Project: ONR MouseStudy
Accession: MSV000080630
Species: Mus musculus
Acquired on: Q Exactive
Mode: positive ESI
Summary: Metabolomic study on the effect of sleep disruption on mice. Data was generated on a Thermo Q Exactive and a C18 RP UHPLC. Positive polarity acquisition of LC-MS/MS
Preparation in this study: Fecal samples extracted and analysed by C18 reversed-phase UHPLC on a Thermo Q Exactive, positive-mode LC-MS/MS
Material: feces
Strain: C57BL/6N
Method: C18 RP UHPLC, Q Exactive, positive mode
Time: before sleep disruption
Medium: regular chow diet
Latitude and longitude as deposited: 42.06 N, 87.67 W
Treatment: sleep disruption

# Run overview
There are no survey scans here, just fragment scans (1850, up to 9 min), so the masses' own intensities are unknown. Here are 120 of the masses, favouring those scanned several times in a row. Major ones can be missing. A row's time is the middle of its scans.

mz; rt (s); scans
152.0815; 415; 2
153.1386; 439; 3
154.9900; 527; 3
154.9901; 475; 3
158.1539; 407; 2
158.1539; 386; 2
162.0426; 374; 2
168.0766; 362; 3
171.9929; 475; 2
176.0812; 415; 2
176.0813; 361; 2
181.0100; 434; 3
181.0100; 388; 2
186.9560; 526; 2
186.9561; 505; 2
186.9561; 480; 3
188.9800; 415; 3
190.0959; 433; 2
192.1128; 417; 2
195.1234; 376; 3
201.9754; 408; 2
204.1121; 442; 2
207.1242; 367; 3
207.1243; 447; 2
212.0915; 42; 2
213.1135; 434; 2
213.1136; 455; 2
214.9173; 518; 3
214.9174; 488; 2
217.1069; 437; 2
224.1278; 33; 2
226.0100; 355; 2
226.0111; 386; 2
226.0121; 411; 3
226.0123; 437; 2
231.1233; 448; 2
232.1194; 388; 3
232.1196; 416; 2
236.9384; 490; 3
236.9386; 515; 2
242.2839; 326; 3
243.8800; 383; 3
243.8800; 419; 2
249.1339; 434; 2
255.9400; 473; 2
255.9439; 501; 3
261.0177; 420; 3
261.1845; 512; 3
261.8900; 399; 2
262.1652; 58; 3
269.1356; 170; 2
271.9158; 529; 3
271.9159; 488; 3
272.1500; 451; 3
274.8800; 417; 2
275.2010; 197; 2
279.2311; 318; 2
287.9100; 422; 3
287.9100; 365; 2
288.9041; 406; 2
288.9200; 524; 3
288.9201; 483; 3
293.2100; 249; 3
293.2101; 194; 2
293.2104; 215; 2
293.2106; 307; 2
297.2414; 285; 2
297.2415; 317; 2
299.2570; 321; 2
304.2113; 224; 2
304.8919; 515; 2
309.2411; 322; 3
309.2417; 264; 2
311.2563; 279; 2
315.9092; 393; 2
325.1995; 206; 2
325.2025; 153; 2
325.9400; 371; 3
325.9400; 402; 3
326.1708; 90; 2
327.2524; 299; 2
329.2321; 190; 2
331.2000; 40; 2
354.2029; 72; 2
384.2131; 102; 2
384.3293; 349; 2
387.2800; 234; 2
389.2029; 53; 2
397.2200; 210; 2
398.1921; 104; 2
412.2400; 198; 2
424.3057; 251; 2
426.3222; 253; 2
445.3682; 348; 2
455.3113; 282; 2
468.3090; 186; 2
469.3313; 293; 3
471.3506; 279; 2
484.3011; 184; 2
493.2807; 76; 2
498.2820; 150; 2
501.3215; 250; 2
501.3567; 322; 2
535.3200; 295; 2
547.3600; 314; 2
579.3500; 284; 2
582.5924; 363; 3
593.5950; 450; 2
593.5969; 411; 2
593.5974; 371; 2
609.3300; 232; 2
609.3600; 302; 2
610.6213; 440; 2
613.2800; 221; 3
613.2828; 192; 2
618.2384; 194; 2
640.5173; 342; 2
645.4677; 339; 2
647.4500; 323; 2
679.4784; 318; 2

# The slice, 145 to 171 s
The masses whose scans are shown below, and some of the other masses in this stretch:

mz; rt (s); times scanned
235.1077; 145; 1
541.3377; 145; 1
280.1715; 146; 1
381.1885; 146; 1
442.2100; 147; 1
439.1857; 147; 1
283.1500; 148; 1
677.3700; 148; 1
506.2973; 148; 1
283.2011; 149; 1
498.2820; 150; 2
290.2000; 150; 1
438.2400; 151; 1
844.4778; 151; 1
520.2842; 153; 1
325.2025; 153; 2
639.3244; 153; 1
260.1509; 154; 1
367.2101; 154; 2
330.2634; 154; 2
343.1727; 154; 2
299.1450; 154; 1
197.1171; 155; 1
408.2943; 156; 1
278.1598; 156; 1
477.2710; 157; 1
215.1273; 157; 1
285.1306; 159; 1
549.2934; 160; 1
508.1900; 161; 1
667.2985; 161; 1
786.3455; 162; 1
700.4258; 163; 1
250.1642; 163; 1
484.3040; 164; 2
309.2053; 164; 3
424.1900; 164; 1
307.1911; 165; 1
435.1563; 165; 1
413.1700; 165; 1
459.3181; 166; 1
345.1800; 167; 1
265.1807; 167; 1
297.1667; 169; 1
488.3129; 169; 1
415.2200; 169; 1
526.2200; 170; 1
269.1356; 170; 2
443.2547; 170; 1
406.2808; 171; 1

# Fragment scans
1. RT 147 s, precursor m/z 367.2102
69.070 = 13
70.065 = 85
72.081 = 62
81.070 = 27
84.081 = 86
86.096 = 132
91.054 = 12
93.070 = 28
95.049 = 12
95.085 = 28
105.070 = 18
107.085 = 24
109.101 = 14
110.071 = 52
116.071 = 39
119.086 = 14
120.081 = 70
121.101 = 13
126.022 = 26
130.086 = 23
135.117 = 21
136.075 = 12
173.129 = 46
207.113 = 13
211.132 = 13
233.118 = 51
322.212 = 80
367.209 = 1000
Fragments with one fitting formula: 135.117 C10H15+, 120.081 C8H10N+, 119.086 C9H11+, 116.071 C5H10NO2+, 107.085 C8H11+, 105.070 C8H9+, 95.085 C7H11+, 93.070 C7H9+, 91.054 C7H7+, 86.096 C5H12N+, 84.081 C5H10N+, 81.070 C6H9+, 72.081 C4H10N+, 70.065 C4H8N+, 69.070 C5H9+.

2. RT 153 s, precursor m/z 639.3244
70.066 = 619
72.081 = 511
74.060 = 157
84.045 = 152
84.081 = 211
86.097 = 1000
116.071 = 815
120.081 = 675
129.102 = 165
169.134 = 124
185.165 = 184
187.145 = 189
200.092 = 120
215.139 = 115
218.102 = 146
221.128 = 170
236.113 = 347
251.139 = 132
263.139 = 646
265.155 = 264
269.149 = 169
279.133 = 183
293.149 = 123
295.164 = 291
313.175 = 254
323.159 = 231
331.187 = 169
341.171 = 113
C30H47N4O11+; most likely C30H46N4O11 as [M+H]+. No structure assigned. Likely class: Carboxylic acids and derivatives.
Peak assignments:
  341.171 = C16H25N2O6+
  331.187 = C15H27N2O6+
  323.159 = C16H23N2O5+
  313.175 = C15H25N2O5+
  295.164 = C15H23N2O4+
  293.149 = C15H21N2O4+
  279.133 = C14H19N2O4+
  269.149 = C13H21N2O4+
  265.155 = C14H21N2O3+
  263.139 = C14H19N2O3+
  251.139 = C13H19N2O3+
  236.113 = C9H18NO6+
  221.128 = C12H17N2O2+
  218.102 = C9H16NO5+
  215.139 = C10H19N2O3+
  200.092 = C9H14NO4+
  187.145 = C9H19N2O2+
  185.165 = C10H21N2O+
  169.134 = C9H17N2O+
  129.102 = C6H13N2O+
  120.081 = C8H10N+
  116.071 = C5H10NO2+
  86.097 = C5H12N+
  84.081 = C5H10N+
  84.045 = C4H6NO+
  74.060 = C3H8NO+
  72.081 = C4H10N+
  70.066 = C4H8N+
Possible structures for C30H46N4O11 [M+H]+ (probability):
  0.11 CC(C)CC(NC(=O)C(NCC(=O)C(O)C(O)C(O)CO)C(C)O)C(=O)NC(Cc1ccccc1)C(=O)N1CCCC1C(=O)O (in silico)
  0.10 CCC(C)C(NC(=O)C(NCC(=O)C(O)C(O)C(O)CO)C(C)O)C(=O)NC(Cc1ccccc1)C(=O)N1CCCC1C(=O)O (in silico)
  0.79 other

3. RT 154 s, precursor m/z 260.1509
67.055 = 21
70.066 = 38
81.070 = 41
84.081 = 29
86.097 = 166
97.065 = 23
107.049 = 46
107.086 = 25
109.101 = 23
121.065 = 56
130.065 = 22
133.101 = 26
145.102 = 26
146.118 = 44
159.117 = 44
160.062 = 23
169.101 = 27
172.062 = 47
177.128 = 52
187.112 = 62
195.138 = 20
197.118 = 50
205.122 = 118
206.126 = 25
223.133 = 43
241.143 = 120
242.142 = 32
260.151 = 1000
Ion formula probably C12H22NO5+. This scan alone may not settle the call.
Peak assignments:
  260.151 = C12H22NO5+ (precursor)
  197.118 = C11H17O3+ (CH5NO2 lost)
  145.102 = C11H13+
  121.065 = C8H9O+
  109.101 = C8H13+
  107.086 = C8H11+
  107.049 = C7H7O+
  97.065 = C6H9O+
  81.070 = C6H9+
  67.055 = C5H7+

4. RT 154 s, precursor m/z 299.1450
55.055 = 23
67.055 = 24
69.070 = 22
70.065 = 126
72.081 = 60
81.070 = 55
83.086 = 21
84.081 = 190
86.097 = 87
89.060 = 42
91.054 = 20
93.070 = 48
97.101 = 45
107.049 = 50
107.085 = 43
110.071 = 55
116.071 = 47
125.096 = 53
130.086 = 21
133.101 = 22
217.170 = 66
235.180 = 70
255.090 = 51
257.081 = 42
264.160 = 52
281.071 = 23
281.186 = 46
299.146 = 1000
Fragments with one fitting formula: 116.071 C5H10NO2+, 107.085 C8H11+, 97.101 C7H13+, 93.070 C7H9+, 91.054 C7H7+, 89.060 C4H9O2+, 86.097 C5H12N+, 84.081 C5H10N+, 83.086 C6H11+, 81.070 C6H9+, 72.081 C4H10N+, 70.065 C4H8N+, 69.070 C5H9+, 67.055 C5H7+, 55.055 C4H7+.

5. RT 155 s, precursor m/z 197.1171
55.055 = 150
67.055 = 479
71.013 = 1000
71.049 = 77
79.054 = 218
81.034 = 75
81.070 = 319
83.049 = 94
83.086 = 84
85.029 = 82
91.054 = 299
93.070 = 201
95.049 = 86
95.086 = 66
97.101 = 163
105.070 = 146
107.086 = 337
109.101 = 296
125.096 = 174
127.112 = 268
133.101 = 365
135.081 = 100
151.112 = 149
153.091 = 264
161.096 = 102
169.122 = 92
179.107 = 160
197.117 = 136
The ion is C11H17O3+.
Peak assignments:
  197.117 = C11H17O3+ (precursor)
  179.107 = C11H15O2+ (H2O lost)
  169.122 = C10H17O2+ (CO lost)
  161.096 = C11H13O+ (2 H2O lost)
  153.091 = C9H13O2+ (C2H4O lost)
  151.112 = C10H15O+ (CH2O2 lost)
  135.081 = C9H11O+ (C2H6O2 lost)
  127.112 = C8H15O+ (C3H2O2 lost)
  125.096 = C8H13O+ (C3H4O2 lost)
  109.101 = C8H13+ (C3H4O3 lost)
  107.086 = C8H11+ (C3H6O3 lost)
  105.070 = C8H9+ (C3H8O3 lost)
  97.101 = C7H13+
  95.086 = C7H11+
  95.049 = C6H7O+
  93.070 = C7H9+
  91.054 = C7H7+
  85.029 = C4H5O2+
  83.086 = C6H11+
  83.049 = C5H7O+
  81.070 = C6H9+
  81.034 = C5H5O+
  79.054 = C6H7+
  71.049 = C4H7O+
  71.013 = C3H3O2+
  67.055 = C5H7+
  55.055 = C4H7+

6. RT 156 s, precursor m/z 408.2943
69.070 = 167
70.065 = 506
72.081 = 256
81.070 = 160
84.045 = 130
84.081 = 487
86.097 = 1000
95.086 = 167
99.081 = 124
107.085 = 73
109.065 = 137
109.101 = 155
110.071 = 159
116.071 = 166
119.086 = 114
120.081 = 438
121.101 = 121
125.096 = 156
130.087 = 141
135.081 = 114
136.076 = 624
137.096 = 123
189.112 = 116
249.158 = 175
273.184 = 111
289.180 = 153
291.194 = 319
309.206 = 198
Fragments with one fitting formula: 120.081 C8H10N+, 119.086 C9H11+, 116.071 C5H10NO2+, 109.101 C8H13+, 107.085 C8H11+, 95.086 C7H11+, 86.097 C5H12N+, 84.081 C5H10N+, 84.045 C4H6NO+, 81.070 C6H9+, 72.081 C4H10N+, 70.065 C4H8N+, 69.070 C5H9+. Formula candidates: C20H42NO7+ 0.44.

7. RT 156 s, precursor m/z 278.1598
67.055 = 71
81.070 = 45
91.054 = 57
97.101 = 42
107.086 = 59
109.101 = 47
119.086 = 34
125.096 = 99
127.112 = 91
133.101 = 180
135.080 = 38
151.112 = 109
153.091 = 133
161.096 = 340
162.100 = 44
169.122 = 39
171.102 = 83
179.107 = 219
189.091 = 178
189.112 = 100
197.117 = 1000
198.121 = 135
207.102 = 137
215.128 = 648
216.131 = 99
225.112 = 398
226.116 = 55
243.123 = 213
C12H24NO6+; most likely C12H20O6 as [M+NH4]+. No structure assigned.
Peak assignments:
  243.123 = C12H19O5+ (H2O + NH3 lost)
  225.112 = C12H17O4+ (2 H2O + NH3 lost)
  215.128 = C11H19O4+ (CH5NO2 lost)
  207.102 = C12H15O3+
  197.117 = C11H17O3+
  189.112 = C9H17O4+ (C3H7NO2 lost)
  189.091 = C12H13O2+
  179.107 = C11H15O2+
  171.102 = C9H15O3+
  161.096 = C11H13O+
  153.091 = C9H13O2+
  151.112 = C10H15O+
  127.112 = C8H15O+
  125.096 = C8H13O+
  109.101 = C8H13+
  107.086 = C8H11+
  97.101 = C7H13+
  91.054 = C7H7+
  81.070 = C6H9+
  67.055 = C5H7+
Possible structures for C12H20O6 [M+NH4]+ (probability):
  0.14 O=C(O)CCCCCCCC(=O)CC(O)C(=O)O (in silico)
  0.09 8-[(2S,4S)-2,4-dihydroxy-3-oxooxolan-2-yl]octanoic acid, O=C(O)CCCCCCCC1(O)OCC(O)C1=O
  0.77 other

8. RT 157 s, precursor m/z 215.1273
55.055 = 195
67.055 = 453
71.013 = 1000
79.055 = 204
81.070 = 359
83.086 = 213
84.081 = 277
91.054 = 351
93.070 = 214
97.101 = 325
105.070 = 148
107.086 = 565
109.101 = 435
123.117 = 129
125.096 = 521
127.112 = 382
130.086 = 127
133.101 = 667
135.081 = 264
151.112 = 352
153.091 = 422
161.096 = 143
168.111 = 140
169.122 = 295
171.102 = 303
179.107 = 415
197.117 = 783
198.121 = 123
Level 4: C11H19O4+.
Peak assignments:
  197.117 = C11H17O3+ (H2O lost)
  179.107 = C11H15O2+ (2 H2O lost)
  171.102 = C9H15O3+ (C2H4O lost)
  169.122 = C10H17O2+ (CH2O2 lost)
  161.096 = C11H13O+ (3 H2O lost)
  153.091 = C9H13O2+ (C2H6O2 lost)
  151.112 = C10H15O+ (CH2O2 + H2O lost)
  135.081 = C9H11O+
  127.112 = C8H15O+ (C3H4O3 lost)
  125.096 = C8H13O+ (C3H6O3 lost)
  123.117 = C9H15+ (C2H4O4 lost)
  109.101 = C8H13+
  107.086 = C8H11+
  105.070 = C8H9+
  97.101 = C7H13+
  93.070 = C7H9+
  91.054 = C7H7+
  83.086 = C6H11+
  81.070 = C6H9+
  79.055 = C6H7+
  71.013 = C3H3O2+
  67.055 = C5H7+
  55.055 = C4H7+

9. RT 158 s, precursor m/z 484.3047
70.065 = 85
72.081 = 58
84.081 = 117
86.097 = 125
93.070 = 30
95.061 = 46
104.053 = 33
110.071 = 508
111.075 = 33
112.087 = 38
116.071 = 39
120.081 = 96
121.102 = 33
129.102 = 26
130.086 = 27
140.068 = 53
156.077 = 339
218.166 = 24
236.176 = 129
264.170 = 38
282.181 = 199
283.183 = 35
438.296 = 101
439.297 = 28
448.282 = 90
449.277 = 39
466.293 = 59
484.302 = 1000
Ion formula probably C24H42N3O7+.
Peak assignments:
  484.302 = C24H42N3O7+ (precursor)
  466.293 = C24H40N3O6+ (H2O lost)
  448.282 = C24H38N3O5+ (2 H2O lost)
  438.296 = C23H40N3O5+ (CH2O2 lost)
  282.181 = C14H24N3O3+
  264.170 = C14H22N3O2+
  236.176 = C13H22N3O+
  218.166 = C13H20N3+
  156.077 = C6H10N3O2+
  130.086 = C6H12NO2+
  129.102 = C6H13N2O+
  120.081 = C8H10N+
  116.071 = C5H10NO2+
  112.087 = C5H10N3+
  110.071 = C5H8N3+
  95.061 = C5H7N2+
  93.070 = C7H9+
  86.097 = C5H12N+
  84.081 = C5H10N+
  72.081 = C4H10N+
  70.065 = C4H8N+

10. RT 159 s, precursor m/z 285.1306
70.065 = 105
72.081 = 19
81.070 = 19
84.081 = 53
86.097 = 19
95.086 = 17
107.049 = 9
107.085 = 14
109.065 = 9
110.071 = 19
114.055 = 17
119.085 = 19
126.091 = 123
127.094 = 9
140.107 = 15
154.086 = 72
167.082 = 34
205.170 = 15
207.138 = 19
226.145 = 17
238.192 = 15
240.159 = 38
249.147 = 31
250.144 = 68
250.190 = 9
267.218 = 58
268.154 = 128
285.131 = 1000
Fragments with one fitting formula: 119.085 C9H11+, 114.055 C5H8NO2+, 107.085 C8H11+, 95.086 C7H11+, 86.097 C5H12N+, 84.081 C5H10N+, 81.070 C6H9+, 72.081 C4H10N+, 70.065 C4H8N+.

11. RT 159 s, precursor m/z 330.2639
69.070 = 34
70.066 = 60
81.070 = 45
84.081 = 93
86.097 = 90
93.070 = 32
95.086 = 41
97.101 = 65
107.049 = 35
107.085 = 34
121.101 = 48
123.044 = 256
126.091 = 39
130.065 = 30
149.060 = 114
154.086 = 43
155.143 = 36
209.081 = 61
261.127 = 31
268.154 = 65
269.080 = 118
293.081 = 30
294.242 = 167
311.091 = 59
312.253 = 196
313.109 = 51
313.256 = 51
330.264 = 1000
C18H36NO4+; most likely C18H35NO4 as [M+H]+. No structure assigned.
Peak assignments:
  330.264 = C18H36NO4+ (precursor)
  312.253 = C18H34NO3+ (H2O lost)
  294.242 = C18H32NO2+ (2 H2O lost)
  155.143 = C10H19O+
  154.086 = C8H12NO2+
  149.060 = C9H9O2+
  130.065 = C9H8N+
  126.091 = C7H12NO+
  123.044 = C7H7O2+
  107.085 = C8H11+
  107.049 = C7H7O+
  97.101 = C7H13+
  95.086 = C7H11+
  93.070 = C7H9+
  86.097 = C5H12N+
  84.081 = C5H10N+
  81.070 = C6H9+
  70.066 = C4H8N+
  69.070 = C5H9+

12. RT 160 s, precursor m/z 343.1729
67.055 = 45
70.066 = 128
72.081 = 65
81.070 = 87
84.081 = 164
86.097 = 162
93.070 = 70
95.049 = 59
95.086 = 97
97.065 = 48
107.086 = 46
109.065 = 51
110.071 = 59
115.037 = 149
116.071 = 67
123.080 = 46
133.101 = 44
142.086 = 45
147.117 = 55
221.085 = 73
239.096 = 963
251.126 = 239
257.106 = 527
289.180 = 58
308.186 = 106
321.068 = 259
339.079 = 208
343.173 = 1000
Fragments with one fitting formula: 147.117 C11H15+, 116.071 C5H10NO2+, 95.086 C7H11+, 93.070 C7H9+, 86.097 C5H12N+, 84.081 C5H10N+, 81.070 C6H9+, 72.081 C4H10N+, 70.066 C4H8N+.

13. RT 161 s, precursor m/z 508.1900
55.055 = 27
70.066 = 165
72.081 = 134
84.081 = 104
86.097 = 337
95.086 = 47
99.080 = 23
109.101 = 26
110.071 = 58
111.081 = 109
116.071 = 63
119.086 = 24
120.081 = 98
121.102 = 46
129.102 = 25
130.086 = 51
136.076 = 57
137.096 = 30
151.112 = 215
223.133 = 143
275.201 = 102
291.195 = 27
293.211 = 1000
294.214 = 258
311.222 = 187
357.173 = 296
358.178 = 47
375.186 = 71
Fragments with one fitting formula: 120.081 C8H10N+, 116.071 C5H10NO2+, 86.097 C5H12N+, 84.081 C5H10N+, 72.081 C4H10N+, 70.066 C4H8N+.

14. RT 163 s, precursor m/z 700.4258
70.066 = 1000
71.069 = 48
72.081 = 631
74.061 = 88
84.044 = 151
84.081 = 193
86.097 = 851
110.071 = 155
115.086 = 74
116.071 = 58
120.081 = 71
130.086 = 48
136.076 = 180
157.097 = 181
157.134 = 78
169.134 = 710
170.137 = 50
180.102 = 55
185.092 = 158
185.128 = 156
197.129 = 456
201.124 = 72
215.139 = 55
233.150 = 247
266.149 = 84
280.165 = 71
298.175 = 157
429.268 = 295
C32H58N7O10+; most likely C32H57N7O10 as [M+H]+. No structure assigned. This scan alone may not settle the call.
Peak assignments:
  280.165 = C14H22N3O3+
  266.149 = C13H20N3O3+
  215.139 = C10H19N2O3+
  201.124 = C9H17N2O3+
  197.129 = C10H17N2O2+
  185.128 = C9H17N2O2+
  185.092 = C8H13N2O3+
  180.102 = C10H14NO2+
  169.134 = C9H17N2O+
  157.134 = C8H17N2O+
  157.097 = C7H13N2O2+
  136.076 = C8H10NO+
  130.086 = C6H12NO2+
  120.081 = C8H10N+
  116.071 = C5H10NO2+
  115.086 = C5H11N2O+
  110.071 = C5H8N3+
  86.097 = C5H12N+
  84.081 = C5H10N+
  84.044 = C4H6NO+
  74.061 = C3H8NO+
  72.081 = C4H10N+
  70.066 = C4H8N+

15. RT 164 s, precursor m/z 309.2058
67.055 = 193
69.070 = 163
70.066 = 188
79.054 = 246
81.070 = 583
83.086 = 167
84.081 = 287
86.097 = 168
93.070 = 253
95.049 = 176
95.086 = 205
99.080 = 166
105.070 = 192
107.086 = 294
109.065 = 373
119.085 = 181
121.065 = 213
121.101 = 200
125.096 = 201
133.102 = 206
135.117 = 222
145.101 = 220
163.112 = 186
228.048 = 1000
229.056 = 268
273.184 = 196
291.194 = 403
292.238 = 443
Losses from the precursor: H2O to 291.194, 2 H2O to 273.184. Fragments with one fitting formula: 145.101 C11H13+, 135.117 C10H15+, 119.085 C9H11+, 107.086 C8H11+, 105.070 C8H9+, 95.086 C7H11+, 93.070 C7H9+, 86.097 C5H12N+, 84.081 C5H10N+, 83.086 C6H11+, 81.070 C6H9+, 79.054 C6H7+, 70.066 C4H8N+, 69.070 C5H9+, 67.055 C5H7+.

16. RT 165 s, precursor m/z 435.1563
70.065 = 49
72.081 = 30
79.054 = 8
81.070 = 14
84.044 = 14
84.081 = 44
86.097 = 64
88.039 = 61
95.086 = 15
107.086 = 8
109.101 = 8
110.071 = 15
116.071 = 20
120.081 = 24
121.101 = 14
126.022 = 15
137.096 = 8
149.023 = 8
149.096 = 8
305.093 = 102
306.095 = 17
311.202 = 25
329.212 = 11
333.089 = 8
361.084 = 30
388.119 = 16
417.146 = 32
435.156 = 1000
C19H28N2NaO6S+; most likely C19H28N2O6S as [M+Na]+. No structure assigned. This ion alone may not settle the call.
Peak assignments:
  435.156 = C19H28N2NaO6S+ (precursor)
  417.146 = C19H26N2NaO5S+ (H2O lost)
  388.119 = C18H23NNaO5S+ (CH5NO lost)
  361.084 = C15H18N2NaO5S+ (C4H10O lost)
  305.093 = C13H18N2NaO3S+
  149.096 = C10H13O+
  149.023 = C8H5O3+
  137.096 = C9H13O+
  126.022 = C2H8NO3S+
  120.081 = C8H10N+
  116.071 = C5H10NO2+
  109.101 = C8H13+
  107.086 = C8H11+
  95.086 = C7H11+
  88.039 = C3H6NO2+
  86.097 = C5H12N+
  84.081 = C5H10N+
  84.044 = C4H6NO+
  81.070 = C6H9+
  79.054 = C6H7+
  72.081 = C4H10N+
  70.065 = C4H8N+

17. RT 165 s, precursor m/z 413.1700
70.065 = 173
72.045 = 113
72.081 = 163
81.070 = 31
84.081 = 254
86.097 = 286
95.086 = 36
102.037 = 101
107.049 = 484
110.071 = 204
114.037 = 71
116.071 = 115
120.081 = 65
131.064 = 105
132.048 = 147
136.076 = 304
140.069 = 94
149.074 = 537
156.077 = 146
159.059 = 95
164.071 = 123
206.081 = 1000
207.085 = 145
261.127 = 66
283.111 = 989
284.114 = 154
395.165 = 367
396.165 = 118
C19H29N2O6S+; most likely C19H28N2O6S as [M+H]+. No structure assigned.
Peak assignments:
  395.165 = C19H27N2O5S+ (H2O lost)
  283.111 = C13H19N2O3S+
  261.127 = C11H21N2O3S+
  206.081 = C11H12NO3+
  164.071 = C9H10NO2+
  159.059 = C6H11N2OS+
  149.074 = C5H13N2OS+
  136.076 = C8H10NO+
  132.048 = C5H10NOS+
  131.064 = C5H11N2S+
  120.081 = C8H10N+
  116.071 = C5H10NO2+
  114.037 = C5H8NS+
  107.049 = C7H7O+
  102.037 = C4H8NS+
  86.097 = C5H12N+
  84.081 = C5H10N+
  72.081 = C4H10N+
  72.045 = C3H6NO+
  70.065 = C4H8N+
Possible structures for C19H28N2O6S [M+H]+ (probability):
  0.17 CC(C)(CO)C(O)C(=O)NCCC(=O)NCCSC(=O)Cc1ccc(O)cc1 (in silico)
  0.83 other

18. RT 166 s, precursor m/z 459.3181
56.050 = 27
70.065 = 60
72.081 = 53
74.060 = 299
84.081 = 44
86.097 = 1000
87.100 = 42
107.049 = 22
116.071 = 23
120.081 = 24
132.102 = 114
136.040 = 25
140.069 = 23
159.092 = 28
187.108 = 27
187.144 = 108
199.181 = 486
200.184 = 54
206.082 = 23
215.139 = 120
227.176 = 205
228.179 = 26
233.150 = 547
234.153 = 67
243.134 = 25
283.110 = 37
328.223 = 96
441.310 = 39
C22H43N4O6+; most likely C22H42N4O6 as [M+H]+. No structure assigned.
Peak assignments:
  328.223 = C16H30N3O4+
  233.150 = C10H21N2O4+
  227.176 = C12H23N2O2+
  215.139 = C10H19N2O3+
  199.181 = C11H23N2O+
  187.144 = C9H19N2O2+
  132.102 = C6H14NO2+
  86.097 = C5H12N+
  84.081 = C5H10N+
  74.060 = C3H8NO+
  72.081 = C4H10N+
  70.065 = C4H8N+

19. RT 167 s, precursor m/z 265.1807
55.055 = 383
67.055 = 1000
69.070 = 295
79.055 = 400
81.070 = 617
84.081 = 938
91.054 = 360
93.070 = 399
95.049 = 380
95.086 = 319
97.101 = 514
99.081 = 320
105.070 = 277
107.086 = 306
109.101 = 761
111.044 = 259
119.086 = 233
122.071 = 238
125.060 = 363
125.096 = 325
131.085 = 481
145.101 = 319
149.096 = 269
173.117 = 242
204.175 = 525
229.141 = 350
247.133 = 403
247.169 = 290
Losses from the precursor: H2O to 247.169. Fragments with one fitting formula: 145.101 C11H13+, 131.085 C10H11+, 119.086 C9H11+, 109.101 C8H13+, 107.086 C8H11+, 105.070 C8H9+, 97.101 C7H13+, 95.086 C7H11+, 93.070 C7H9+, 91.054 C7H7+, 84.081 C5H10N+, 81.070 C6H9+, 79.055 C6H7+, 69.070 C5H9+, 67.055 C5H7+, 55.055 C4H7+.

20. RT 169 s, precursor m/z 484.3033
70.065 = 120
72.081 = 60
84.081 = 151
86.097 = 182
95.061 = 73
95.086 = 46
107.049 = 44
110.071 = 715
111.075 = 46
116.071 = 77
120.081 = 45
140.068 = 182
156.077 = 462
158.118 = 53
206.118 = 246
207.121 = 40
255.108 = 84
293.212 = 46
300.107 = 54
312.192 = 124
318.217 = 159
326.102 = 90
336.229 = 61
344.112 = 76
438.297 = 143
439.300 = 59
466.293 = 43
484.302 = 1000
C24H42N3O7+; most likely C24H41N3O7 as [M+H]+. No structure assigned. Likely class: Carboxylic acids and derivatives. This scan alone may not settle the call.
Peak assignments:
  484.302 = C24H42N3O7+ (precursor)
  466.293 = C24H40N3O6+ (H2O lost)
  438.297 = C23H40N3O5+ (CH2O2 lost)
  336.229 = C18H30N3O3+
  318.217 = C18H28N3O2+
  312.192 = C15H26N3O4+
  300.107 = C13H18NO7+
  293.212 = C18H29O3+
  206.118 = C12H16NO2+
  158.118 = C8H16NO2+
  156.077 = C6H10N3O2+
  120.081 = C8H10N+
  116.071 = C5H10NO2+
  110.071 = C5H8N3+
  107.049 = C7H7O+
  95.086 = C7H11+
  95.061 = C5H7N2+
  86.097 = C5H12N+
  84.081 = C5H10N+
  72.081 = C4H10N+
  70.065 = C4H8N+

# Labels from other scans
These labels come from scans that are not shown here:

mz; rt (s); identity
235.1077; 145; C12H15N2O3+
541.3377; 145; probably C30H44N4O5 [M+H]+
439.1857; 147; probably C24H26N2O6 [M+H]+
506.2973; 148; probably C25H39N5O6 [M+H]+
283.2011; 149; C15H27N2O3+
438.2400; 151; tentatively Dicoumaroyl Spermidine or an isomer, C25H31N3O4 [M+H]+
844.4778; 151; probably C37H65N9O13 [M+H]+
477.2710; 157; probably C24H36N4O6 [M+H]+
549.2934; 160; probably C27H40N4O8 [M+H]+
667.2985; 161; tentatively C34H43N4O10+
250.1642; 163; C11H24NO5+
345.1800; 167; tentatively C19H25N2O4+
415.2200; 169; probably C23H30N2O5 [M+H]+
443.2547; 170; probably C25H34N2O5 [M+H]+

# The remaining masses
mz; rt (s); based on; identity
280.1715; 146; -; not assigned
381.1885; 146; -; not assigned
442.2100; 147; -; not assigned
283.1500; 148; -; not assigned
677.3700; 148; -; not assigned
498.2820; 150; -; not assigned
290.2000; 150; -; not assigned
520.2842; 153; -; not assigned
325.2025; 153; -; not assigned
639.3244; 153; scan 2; probably C30H46N4O11 [M+H]+
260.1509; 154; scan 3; tentatively C12H22NO5+
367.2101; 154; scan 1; not assigned
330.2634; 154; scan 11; probably C18H35NO4 [M+H]+
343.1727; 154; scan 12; not assigned
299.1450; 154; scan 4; not assigned
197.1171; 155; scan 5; C11H17O3+
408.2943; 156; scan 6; not assigned
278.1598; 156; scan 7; probably C12H20O6 [M+NH4]+
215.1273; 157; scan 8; C11H19O4+
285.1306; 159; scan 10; not assigned
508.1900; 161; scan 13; not assigned
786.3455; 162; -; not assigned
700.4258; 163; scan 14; probably C32H57N7O10 [M+H]+
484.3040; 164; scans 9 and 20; probably C24H41N3O7 [M+H]+
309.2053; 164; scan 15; not assigned
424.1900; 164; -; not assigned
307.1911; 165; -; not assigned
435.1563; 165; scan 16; probably C19H28N2O6S [M+Na]+
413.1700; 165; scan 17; probably C19H28N2O6S [M+H]+
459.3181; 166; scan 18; probably C22H42N4O6 [M+H]+
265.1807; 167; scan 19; not assigned
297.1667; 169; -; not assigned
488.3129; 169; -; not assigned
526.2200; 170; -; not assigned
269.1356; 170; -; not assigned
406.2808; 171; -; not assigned